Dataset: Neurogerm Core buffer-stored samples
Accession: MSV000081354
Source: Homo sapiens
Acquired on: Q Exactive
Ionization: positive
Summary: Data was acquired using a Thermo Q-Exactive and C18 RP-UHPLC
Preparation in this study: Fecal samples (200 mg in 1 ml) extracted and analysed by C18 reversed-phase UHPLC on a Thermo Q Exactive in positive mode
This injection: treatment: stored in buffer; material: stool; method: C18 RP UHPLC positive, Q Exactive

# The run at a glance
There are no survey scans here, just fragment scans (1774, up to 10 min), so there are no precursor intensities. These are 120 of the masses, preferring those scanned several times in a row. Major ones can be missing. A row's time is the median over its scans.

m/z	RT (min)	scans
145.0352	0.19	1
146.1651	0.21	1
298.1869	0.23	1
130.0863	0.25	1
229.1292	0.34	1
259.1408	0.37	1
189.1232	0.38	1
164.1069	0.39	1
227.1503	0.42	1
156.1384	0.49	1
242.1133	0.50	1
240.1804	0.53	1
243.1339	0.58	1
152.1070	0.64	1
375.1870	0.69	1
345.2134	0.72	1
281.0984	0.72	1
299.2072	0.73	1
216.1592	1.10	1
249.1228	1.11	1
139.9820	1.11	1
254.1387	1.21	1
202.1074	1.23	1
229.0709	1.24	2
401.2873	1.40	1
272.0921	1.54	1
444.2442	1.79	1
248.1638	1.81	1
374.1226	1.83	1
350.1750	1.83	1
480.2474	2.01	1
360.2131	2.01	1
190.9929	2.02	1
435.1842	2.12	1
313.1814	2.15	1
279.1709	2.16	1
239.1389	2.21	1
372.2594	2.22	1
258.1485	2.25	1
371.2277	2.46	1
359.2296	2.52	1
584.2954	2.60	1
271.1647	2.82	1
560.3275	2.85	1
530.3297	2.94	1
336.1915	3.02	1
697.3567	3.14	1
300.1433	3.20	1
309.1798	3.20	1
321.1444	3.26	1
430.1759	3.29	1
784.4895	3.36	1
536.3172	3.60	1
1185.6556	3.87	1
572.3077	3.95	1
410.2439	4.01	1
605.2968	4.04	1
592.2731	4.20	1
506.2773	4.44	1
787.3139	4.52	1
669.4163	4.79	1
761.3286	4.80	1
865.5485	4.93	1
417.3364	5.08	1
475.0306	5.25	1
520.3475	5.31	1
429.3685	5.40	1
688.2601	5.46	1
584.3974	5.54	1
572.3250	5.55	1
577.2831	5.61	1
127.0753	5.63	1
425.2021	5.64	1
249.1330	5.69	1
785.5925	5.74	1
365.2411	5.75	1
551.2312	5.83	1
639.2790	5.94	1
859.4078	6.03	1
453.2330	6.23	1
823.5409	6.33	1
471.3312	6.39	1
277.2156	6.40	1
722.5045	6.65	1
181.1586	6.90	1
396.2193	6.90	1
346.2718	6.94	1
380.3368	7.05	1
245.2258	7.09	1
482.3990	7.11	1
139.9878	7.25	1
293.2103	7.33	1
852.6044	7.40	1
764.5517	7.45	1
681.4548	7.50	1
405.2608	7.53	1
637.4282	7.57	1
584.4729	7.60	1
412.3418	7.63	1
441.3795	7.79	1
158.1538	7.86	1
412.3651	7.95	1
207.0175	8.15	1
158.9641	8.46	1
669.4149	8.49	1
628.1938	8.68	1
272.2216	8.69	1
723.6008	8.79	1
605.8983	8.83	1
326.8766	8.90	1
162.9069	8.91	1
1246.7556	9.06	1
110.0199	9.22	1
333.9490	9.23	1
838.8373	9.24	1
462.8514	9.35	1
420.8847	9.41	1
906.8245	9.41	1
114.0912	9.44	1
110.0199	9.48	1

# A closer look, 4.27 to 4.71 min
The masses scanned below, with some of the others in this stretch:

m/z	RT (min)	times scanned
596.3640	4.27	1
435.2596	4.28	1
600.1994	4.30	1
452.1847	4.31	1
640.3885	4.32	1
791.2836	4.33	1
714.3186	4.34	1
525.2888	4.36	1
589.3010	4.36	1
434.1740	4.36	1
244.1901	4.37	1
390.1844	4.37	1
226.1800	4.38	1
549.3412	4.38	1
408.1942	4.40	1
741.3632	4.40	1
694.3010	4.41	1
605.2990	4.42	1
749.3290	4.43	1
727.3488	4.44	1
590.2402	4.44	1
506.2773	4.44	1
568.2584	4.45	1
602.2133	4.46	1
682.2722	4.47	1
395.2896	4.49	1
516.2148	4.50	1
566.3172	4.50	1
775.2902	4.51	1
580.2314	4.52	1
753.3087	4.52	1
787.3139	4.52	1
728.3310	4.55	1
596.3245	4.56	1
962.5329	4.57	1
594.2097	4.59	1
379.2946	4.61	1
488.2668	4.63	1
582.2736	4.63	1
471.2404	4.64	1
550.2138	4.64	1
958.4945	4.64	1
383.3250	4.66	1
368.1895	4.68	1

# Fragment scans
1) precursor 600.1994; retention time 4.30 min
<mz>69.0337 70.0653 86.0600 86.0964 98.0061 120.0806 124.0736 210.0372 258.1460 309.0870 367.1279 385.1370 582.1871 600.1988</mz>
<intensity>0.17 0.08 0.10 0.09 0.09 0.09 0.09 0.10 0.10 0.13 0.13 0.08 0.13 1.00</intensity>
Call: Low-mass fragments fit 120.0806 C8H10N+, 86.0964 C5H12N+, 86.0600 C4H8NO+, 70.0653 C4H8N+, 69.0337 C4H5O+.

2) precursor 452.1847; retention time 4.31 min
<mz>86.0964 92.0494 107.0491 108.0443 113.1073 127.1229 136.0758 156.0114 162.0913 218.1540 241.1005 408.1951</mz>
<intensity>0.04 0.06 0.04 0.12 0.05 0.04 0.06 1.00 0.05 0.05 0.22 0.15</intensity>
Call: Precursor loses CO2 to 408.1951. C21H30N3O6S+; most likely C21H29N3O6S as [M+H]+. No structure assigned. (p = 0.85). Likely class: Benzene and substituted derivatives.
Candidates for C21H29N3O6S [M+H]+, with the chance of each: CC(C)CN(CC(O)C(Cc1ccc(O)cc1)NC(=O)O)S(=O)(=O)c1ccc(N)cc1 (in silico), p=0.14; other, p=0.86

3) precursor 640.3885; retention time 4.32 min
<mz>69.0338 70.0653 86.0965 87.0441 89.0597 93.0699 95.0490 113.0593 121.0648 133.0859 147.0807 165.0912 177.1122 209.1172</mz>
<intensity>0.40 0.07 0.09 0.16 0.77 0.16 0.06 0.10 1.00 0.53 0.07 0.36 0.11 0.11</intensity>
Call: [M+NH4]+ of C30H54O13, probably OCCOCCOCCOCCOCCOCCOCCOCCOCCOCCOCCOCCOc1ccccc1. (p = 0.73). Likely class: Phenol ethers.
Candidates for C30H54O13 [M+NH4]+, with the chance of each: OCCOCCOCCOCCOCCOCCOCCOCCOCCOCCOCCOCCOc1ccccc1, p=0.73; other, p=0.27

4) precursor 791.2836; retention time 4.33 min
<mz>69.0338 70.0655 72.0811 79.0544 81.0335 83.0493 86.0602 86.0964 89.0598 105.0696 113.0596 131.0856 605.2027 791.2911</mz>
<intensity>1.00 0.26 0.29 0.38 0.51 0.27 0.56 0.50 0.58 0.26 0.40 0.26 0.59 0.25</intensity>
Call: Low-mass fragments fit 89.0598 C4H9O2+, 86.0964 C5H12N+, 86.0602 C4H8NO+, 81.0335 C5H5O+, 69.0338 C4H5O+.

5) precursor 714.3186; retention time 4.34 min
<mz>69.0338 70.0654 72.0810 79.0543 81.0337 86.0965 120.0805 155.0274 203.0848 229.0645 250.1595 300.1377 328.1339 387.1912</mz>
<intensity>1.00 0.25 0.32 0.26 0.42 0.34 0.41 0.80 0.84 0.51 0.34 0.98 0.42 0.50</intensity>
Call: Low-mass fragments fit 120.0805 C8H10N+, 86.0965 C5H12N+, 81.0337 C5H5O+, 72.0810 C4H10N+, 69.0338 C4H5O+.

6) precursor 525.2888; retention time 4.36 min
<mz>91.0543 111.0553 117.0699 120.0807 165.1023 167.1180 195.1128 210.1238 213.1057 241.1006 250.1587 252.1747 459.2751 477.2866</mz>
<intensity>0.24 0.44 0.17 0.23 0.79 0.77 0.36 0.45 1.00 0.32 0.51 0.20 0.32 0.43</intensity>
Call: Precursor loses CH4S to 477.2866. Low-mass fragments fit 167.1180 C9H15N2O+, 165.1023 C9H13N2O+, 120.0807 C8H10N+, 111.0553 C5H7N2O+, 91.0543 C7H7+. Ranked ion formulas (unconfirmed): C29H41N4O3S+ 0.20.

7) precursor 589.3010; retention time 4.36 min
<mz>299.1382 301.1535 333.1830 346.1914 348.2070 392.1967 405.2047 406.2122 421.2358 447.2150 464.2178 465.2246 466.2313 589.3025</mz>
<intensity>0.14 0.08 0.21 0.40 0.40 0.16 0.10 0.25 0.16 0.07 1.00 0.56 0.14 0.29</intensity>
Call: C33H41N4O6+; most likely C33H40N4O6 as [M+H]+. No structure assigned. (p = 0.84). Likely class: Tetrapyrroles and derivatives.
Candidates for C33H40N4O6 [M+H]+, with the chance of each: CC=C1C(=CC2=NC(=Cc3[nH]c(CC4NC(=O)C(CC)=C4C)c(C)c3CCC(=O)O)C(CCC(=O)O)=C2C)NC(=O)C1C (in silico), p=0.10; other, p=0.90

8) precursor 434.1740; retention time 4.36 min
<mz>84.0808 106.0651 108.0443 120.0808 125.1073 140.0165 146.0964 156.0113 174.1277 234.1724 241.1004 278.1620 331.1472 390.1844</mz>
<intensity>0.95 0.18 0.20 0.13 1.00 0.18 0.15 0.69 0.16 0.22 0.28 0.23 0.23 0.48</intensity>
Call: Precursor loses CO2 to 390.1844. Best ion formula, uncertain: C21H28N3O5S+. (p = 0.70) Likely class: Benzene and substituted derivatives.

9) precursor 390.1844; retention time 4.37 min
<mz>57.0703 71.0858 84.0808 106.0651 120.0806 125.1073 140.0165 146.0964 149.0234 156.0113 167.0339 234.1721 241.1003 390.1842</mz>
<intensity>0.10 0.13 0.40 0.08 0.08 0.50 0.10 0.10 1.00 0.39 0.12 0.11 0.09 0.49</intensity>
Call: Best ion formula, uncertain: C20H28N3O3S+. Another ion of the same compound would help confirm this. (p = 0.80)

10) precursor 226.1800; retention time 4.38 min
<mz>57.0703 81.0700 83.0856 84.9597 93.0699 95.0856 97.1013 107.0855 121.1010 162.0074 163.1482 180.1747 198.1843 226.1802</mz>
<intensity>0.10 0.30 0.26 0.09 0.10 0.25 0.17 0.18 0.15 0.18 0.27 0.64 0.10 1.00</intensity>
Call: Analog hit: FA 13:1;O2 | [M+H-H2O]+ | delta -0.9840 | +HN -O. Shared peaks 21, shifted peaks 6. Ion formula C13H24NO2+. Reads as O replaced by NH (such as acid to amide). The link is tentative.

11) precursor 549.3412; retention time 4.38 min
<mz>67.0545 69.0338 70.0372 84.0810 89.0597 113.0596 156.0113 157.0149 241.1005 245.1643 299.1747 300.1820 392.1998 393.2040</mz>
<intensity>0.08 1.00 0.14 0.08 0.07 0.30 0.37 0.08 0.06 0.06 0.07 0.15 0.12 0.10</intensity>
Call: Low-mass fragments fit 113.0596 C6H9O2+, 89.0597 C4H9O2+, 84.0810 C5H10N+, 69.0338 C4H5O+, 67.0545 C5H7+.

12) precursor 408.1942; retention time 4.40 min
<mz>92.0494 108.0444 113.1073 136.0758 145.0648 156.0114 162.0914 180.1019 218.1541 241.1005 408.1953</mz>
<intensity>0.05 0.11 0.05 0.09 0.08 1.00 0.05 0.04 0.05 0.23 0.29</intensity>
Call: C20H30N3O4S+; most likely C20H29N3O4S as [M+H]+. No structure assigned. (p = 0.81). Likely class: Benzene and substituted derivatives.
Candidates for C20H29N3O4S [M+H]+, with the chance of each: CC(C)CN(CC(O)C(N)C(O)c1ccccc1)S(=O)(=O)c1ccc(N)cc1 (in silico), p=0.06; CC(C)(O)CN(CC(O)C(N)Cc1ccccc1)S(=O)(=O)c1ccc(N)cc1, p=0.06; CC(C)CN(CC(O)C(N)Cc1cccc(O)c1)S(=O)(=O)c1ccc(N)cc1 (in silico), p=0.05; CC(C)CN(CC(O)C(N)Cc1ccccc1O)S(=O)(=O)c1ccc(N)cc1 (in silico), p=0.04; other, p=0.79

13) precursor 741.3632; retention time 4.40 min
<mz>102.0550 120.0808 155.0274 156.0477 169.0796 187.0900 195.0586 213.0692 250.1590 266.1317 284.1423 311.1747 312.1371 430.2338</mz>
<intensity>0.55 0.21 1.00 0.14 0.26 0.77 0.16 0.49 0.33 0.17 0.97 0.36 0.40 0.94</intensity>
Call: Low-mass fragments fit 120.0808 C8H10N+, 102.0550 C4H8NO2+.

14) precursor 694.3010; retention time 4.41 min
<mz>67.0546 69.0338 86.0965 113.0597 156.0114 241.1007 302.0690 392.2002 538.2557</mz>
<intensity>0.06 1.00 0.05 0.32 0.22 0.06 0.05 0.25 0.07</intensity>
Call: Low-mass fragments fit 113.0597 C6H9O2+, 86.0965 C5H12N+, 69.0338 C4H5O+, 67.0546 C5H7+.

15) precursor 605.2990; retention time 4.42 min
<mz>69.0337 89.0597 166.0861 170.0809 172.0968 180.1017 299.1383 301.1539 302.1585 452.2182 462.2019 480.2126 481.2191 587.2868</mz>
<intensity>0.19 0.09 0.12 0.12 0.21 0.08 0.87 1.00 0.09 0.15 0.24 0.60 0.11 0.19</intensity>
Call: C33H41N4O7+; most likely C33H40N4O7 as [M+H]+. No structure assigned. (p = 0.94) Likely class: Tetrapyrroles and derivatives.

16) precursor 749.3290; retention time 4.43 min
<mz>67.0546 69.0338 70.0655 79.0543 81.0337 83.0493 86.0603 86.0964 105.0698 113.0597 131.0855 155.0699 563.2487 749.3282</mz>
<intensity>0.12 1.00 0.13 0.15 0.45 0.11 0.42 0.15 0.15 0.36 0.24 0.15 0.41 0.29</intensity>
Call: Low-mass fragments fit 131.0855 C10H11+, 113.0597 C6H9O2+, 86.0603 C4H8NO+, 81.0337 C5H5O+, 69.0338 C4H5O+.

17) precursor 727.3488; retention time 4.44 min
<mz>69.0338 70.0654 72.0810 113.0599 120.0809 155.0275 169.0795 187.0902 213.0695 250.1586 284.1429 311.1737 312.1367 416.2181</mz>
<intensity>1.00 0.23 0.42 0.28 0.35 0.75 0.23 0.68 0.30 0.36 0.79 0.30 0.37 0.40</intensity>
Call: Low-mass fragments fit 120.0809 C8H10N+, 113.0599 C6H9O2+, 72.0810 C4H10N+, 70.0654 C4H8N+, 69.0338 C4H5O+.

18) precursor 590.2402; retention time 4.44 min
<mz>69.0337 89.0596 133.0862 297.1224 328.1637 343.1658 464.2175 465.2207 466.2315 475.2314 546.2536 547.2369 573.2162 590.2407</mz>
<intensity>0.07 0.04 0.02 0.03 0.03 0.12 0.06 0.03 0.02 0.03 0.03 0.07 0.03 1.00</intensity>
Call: Low-mass fragments fit 133.0862 C6H13O3+, 89.0596 C4H9O2+, 69.0337 C4H5O+.

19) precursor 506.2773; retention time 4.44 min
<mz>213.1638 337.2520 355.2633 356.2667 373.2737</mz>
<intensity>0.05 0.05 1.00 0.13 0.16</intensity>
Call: Best ion formula, uncertain: C24H44NO8S+. A better scan would help confirm this.

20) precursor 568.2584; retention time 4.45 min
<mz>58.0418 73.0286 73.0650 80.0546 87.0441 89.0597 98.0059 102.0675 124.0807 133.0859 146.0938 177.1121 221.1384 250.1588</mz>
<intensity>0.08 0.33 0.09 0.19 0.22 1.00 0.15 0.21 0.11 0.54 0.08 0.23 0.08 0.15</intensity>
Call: Low-mass fragments fit 133.0859 C6H13O3+, 89.0597 C4H9O2+, 87.0441 C4H7O2+, 73.0650 C4H9O+, 73.0286 C3H5O2+.

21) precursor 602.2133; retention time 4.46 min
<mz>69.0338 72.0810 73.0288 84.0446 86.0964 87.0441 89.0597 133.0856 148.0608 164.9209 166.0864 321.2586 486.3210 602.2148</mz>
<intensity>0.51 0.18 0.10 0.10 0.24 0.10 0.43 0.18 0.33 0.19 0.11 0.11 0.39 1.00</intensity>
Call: Low-mass fragments fit 89.0597 C4H9O2+, 86.0964 C5H12N+, 84.0446 C4H6NO+, 72.0810 C4H10N+, 69.0338 C4H5O+.

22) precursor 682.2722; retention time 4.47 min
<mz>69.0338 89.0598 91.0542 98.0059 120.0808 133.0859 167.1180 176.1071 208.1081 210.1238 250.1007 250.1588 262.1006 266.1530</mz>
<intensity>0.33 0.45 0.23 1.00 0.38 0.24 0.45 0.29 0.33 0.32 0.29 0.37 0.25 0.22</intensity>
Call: Low-mass fragments fit 167.1180 C9H15N2O+, 133.0859 C6H13O3+, 120.0808 C8H10N+, 89.0598 C4H9O2+, 69.0338 C4H5O+.

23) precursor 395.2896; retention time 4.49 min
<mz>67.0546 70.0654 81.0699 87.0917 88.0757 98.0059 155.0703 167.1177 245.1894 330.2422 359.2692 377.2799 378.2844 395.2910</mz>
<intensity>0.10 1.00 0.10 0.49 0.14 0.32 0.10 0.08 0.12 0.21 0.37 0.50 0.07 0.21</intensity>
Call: C22H39N2O4+; most likely C22H38N2O4 as [M+H]+. No structure assigned. (p = 0.83)

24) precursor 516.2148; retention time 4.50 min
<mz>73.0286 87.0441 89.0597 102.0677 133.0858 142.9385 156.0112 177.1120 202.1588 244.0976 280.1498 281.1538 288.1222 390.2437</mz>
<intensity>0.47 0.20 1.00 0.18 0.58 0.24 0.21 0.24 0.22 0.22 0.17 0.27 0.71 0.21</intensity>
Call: Low-mass fragments fit 133.0858 C6H13O3+, 89.0597 C4H9O2+, 87.0441 C4H7O2+, 73.0286 C3H5O2+.

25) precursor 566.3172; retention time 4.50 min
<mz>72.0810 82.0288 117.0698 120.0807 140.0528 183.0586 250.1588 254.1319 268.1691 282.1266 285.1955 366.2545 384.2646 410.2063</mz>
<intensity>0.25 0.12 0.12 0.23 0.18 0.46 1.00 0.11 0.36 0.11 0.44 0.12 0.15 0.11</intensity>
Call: Low-mass fragments fit 120.0807 C8H10N+, 117.0698 C9H9+, 82.0288 C4H4NO+, 72.0810 C4H10N+.

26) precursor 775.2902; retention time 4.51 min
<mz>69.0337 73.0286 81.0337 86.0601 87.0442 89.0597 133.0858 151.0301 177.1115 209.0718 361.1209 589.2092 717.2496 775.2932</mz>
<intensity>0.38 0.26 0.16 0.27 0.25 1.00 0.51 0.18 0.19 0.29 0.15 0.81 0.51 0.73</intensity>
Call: C37H48N6NaO7S2+; most likely C37H48N6O7S2 as [M+Na]+. No structure assigned. (p = 0.90) Likely class: Carboxylic acids and derivatives. Another ion of the same compound would help confirm this.

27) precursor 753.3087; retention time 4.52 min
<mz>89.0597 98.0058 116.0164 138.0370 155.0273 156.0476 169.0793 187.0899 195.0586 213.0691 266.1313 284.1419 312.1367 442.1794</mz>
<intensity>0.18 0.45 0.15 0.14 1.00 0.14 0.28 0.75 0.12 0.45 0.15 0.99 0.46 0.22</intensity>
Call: Appears at about the same time as scan 26, and together they fit one molecule, C37H48N6O7S2, as [M+Na]+ there and [M+H]+ here. That would make the ion C37H49N6O7S2+.

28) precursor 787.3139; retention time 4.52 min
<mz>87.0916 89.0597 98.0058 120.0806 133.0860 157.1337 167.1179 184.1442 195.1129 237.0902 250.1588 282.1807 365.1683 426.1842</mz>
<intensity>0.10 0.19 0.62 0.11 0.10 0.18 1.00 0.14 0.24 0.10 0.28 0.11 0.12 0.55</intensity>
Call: Low-mass fragments fit 167.1179 C9H15N2O+, 157.1337 C8H17N2O+, 133.0860 C6H13O3+, 120.0806 C8H10N+, 89.0597 C4H9O2+.

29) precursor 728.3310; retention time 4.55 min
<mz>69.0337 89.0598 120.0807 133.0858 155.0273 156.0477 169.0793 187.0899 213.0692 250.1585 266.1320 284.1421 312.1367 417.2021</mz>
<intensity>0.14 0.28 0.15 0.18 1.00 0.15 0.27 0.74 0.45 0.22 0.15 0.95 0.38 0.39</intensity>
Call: Low-mass fragments fit 133.0858 C6H13O3+, 120.0807 C8H10N+, 89.0598 C4H9O2+, 69.0337 C4H5O+.

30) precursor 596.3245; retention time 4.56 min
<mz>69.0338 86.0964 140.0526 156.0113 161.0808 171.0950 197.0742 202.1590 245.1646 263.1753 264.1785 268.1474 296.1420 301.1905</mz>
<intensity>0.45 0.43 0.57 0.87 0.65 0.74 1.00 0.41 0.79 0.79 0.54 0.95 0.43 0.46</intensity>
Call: Best ion formula, uncertain: C32H46N5O4S+. (p = 0.58).
Candidates for C32H45N5O4S [M+H]+, with the chance of each: CC(C)c1nc(CN(C)C(=O)NC(C(=O)NC(Cc2ccccc2)CC(O)C(N)Cc2ccccc2O)C(C)C)cs1 (in silico), p=0.06; CC(C)c1nc(CN(C)C(=O)NC(C(=O)NC(CC(O)C(N)Cc2ccccc2)C(O)c2ccccc2)C(C)C)cs1 (in silico), p=0.04; CC(C)c1nc(CN(C)C(=O)NC(C(=O)NC(Cc2cccc(O)c2)CC(O)C(N)Cc2ccccc2)C(C)C)cs1 (in silico), p=0.03; other, p=0.87

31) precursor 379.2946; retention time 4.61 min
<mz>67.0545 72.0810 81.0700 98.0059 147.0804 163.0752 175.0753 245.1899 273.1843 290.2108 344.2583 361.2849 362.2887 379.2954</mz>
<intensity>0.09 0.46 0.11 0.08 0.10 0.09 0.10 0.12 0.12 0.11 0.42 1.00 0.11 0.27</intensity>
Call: C22H39N2O3+; most likely C22H38N2O3 as [M+H]+. No structure assigned. (p = 0.89)

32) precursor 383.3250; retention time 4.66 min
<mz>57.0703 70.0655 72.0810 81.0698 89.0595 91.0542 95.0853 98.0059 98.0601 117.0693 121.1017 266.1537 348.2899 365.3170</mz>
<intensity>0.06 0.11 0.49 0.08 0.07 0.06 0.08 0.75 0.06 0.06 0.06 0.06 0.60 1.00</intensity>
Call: C22H43N2O3+; most likely C22H42N2O3 as [M+H]+. No structure assigned. A better scan would help confirm this. (p = 0.79)

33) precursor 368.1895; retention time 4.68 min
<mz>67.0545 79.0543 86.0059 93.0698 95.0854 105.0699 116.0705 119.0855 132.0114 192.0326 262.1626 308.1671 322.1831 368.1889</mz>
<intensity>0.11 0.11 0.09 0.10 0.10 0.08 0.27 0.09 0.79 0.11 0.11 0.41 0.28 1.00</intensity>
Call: C19H30NO4S+; most likely C19H29NO4S as [M+H]+. No structure assigned. (p = 0.91)

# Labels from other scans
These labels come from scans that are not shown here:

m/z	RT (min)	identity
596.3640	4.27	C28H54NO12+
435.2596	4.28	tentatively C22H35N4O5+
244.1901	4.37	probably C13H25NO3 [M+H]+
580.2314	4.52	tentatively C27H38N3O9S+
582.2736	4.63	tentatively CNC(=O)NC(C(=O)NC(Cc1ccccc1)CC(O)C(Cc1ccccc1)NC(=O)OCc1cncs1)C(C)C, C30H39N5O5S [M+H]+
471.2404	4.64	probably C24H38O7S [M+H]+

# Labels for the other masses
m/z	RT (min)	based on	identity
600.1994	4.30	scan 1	unknown
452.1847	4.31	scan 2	probably C21H29N3O6S [M+H]+
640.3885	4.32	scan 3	likely OCCOCCOCCOCCOCCOCCOCCOCCOCCOCCOCCOCCOc1ccccc1, C30H54O13 [M+NH4]+, usually a lab contaminant
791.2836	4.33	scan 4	unknown
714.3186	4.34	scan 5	unknown
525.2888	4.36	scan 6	unknown
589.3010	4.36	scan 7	probably C33H40N4O6 [M+H]+
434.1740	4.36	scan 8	tentatively C21H28N3O5S+
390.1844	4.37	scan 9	tentatively C20H28N3O3S+
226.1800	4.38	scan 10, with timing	probably [M+H-H2O]+ of the molecule that gives 244.1901 (C13H25NO3)
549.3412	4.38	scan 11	unknown
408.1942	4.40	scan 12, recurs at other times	probably C20H29N3O4S [M+H]+ (perhaps background, or a peak's tail)
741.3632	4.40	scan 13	unknown
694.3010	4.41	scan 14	unknown
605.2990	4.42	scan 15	probably C33H40N4O7 [M+H]+
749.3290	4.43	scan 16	unknown
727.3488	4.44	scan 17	unknown
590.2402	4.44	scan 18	unknown
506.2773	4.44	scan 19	tentatively C24H44NO8S+
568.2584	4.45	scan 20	unknown
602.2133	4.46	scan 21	unknown
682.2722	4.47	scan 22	unknown
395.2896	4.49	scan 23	probably C22H38N2O4 [M+H]+
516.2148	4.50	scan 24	unknown
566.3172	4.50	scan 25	unknown
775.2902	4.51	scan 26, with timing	probably [M+Na]+ of the molecule that gives 753.3087 (C37H48N6O7S2)
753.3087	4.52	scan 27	probably C37H48N6O7S2 [M+H]+
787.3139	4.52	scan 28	unknown
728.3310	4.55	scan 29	unknown
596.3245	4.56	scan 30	tentatively C32H46N5O4S+
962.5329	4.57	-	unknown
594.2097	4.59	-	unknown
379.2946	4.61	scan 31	probably C22H38N2O3 [M+H]+
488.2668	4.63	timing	probably [M+NH4]+ of the molecule that gives 471.2404 (C24H38O7S)
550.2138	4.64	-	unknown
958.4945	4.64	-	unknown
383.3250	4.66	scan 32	probably C22H42N2O3 [M+H]+
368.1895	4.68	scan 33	probably C19H29NO4S [M+H]+

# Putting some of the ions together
- At 4.37 min, 2 masses probably come from one molecule, C13H25NO3: 244.1901 [M+H]+ and 226.1800 [M+H-H2O]+.
- At 4.52 min, 2 masses probably come from one molecule, C37H48N6O7S2: 753.3087 [M+H]+ and 775.2902 [M+Na]+.
- At 4.64 min, 2 masses probably come from one molecule, C24H38O7S: 471.2404 [M+H]+ and 488.2668 [M+NH4]+.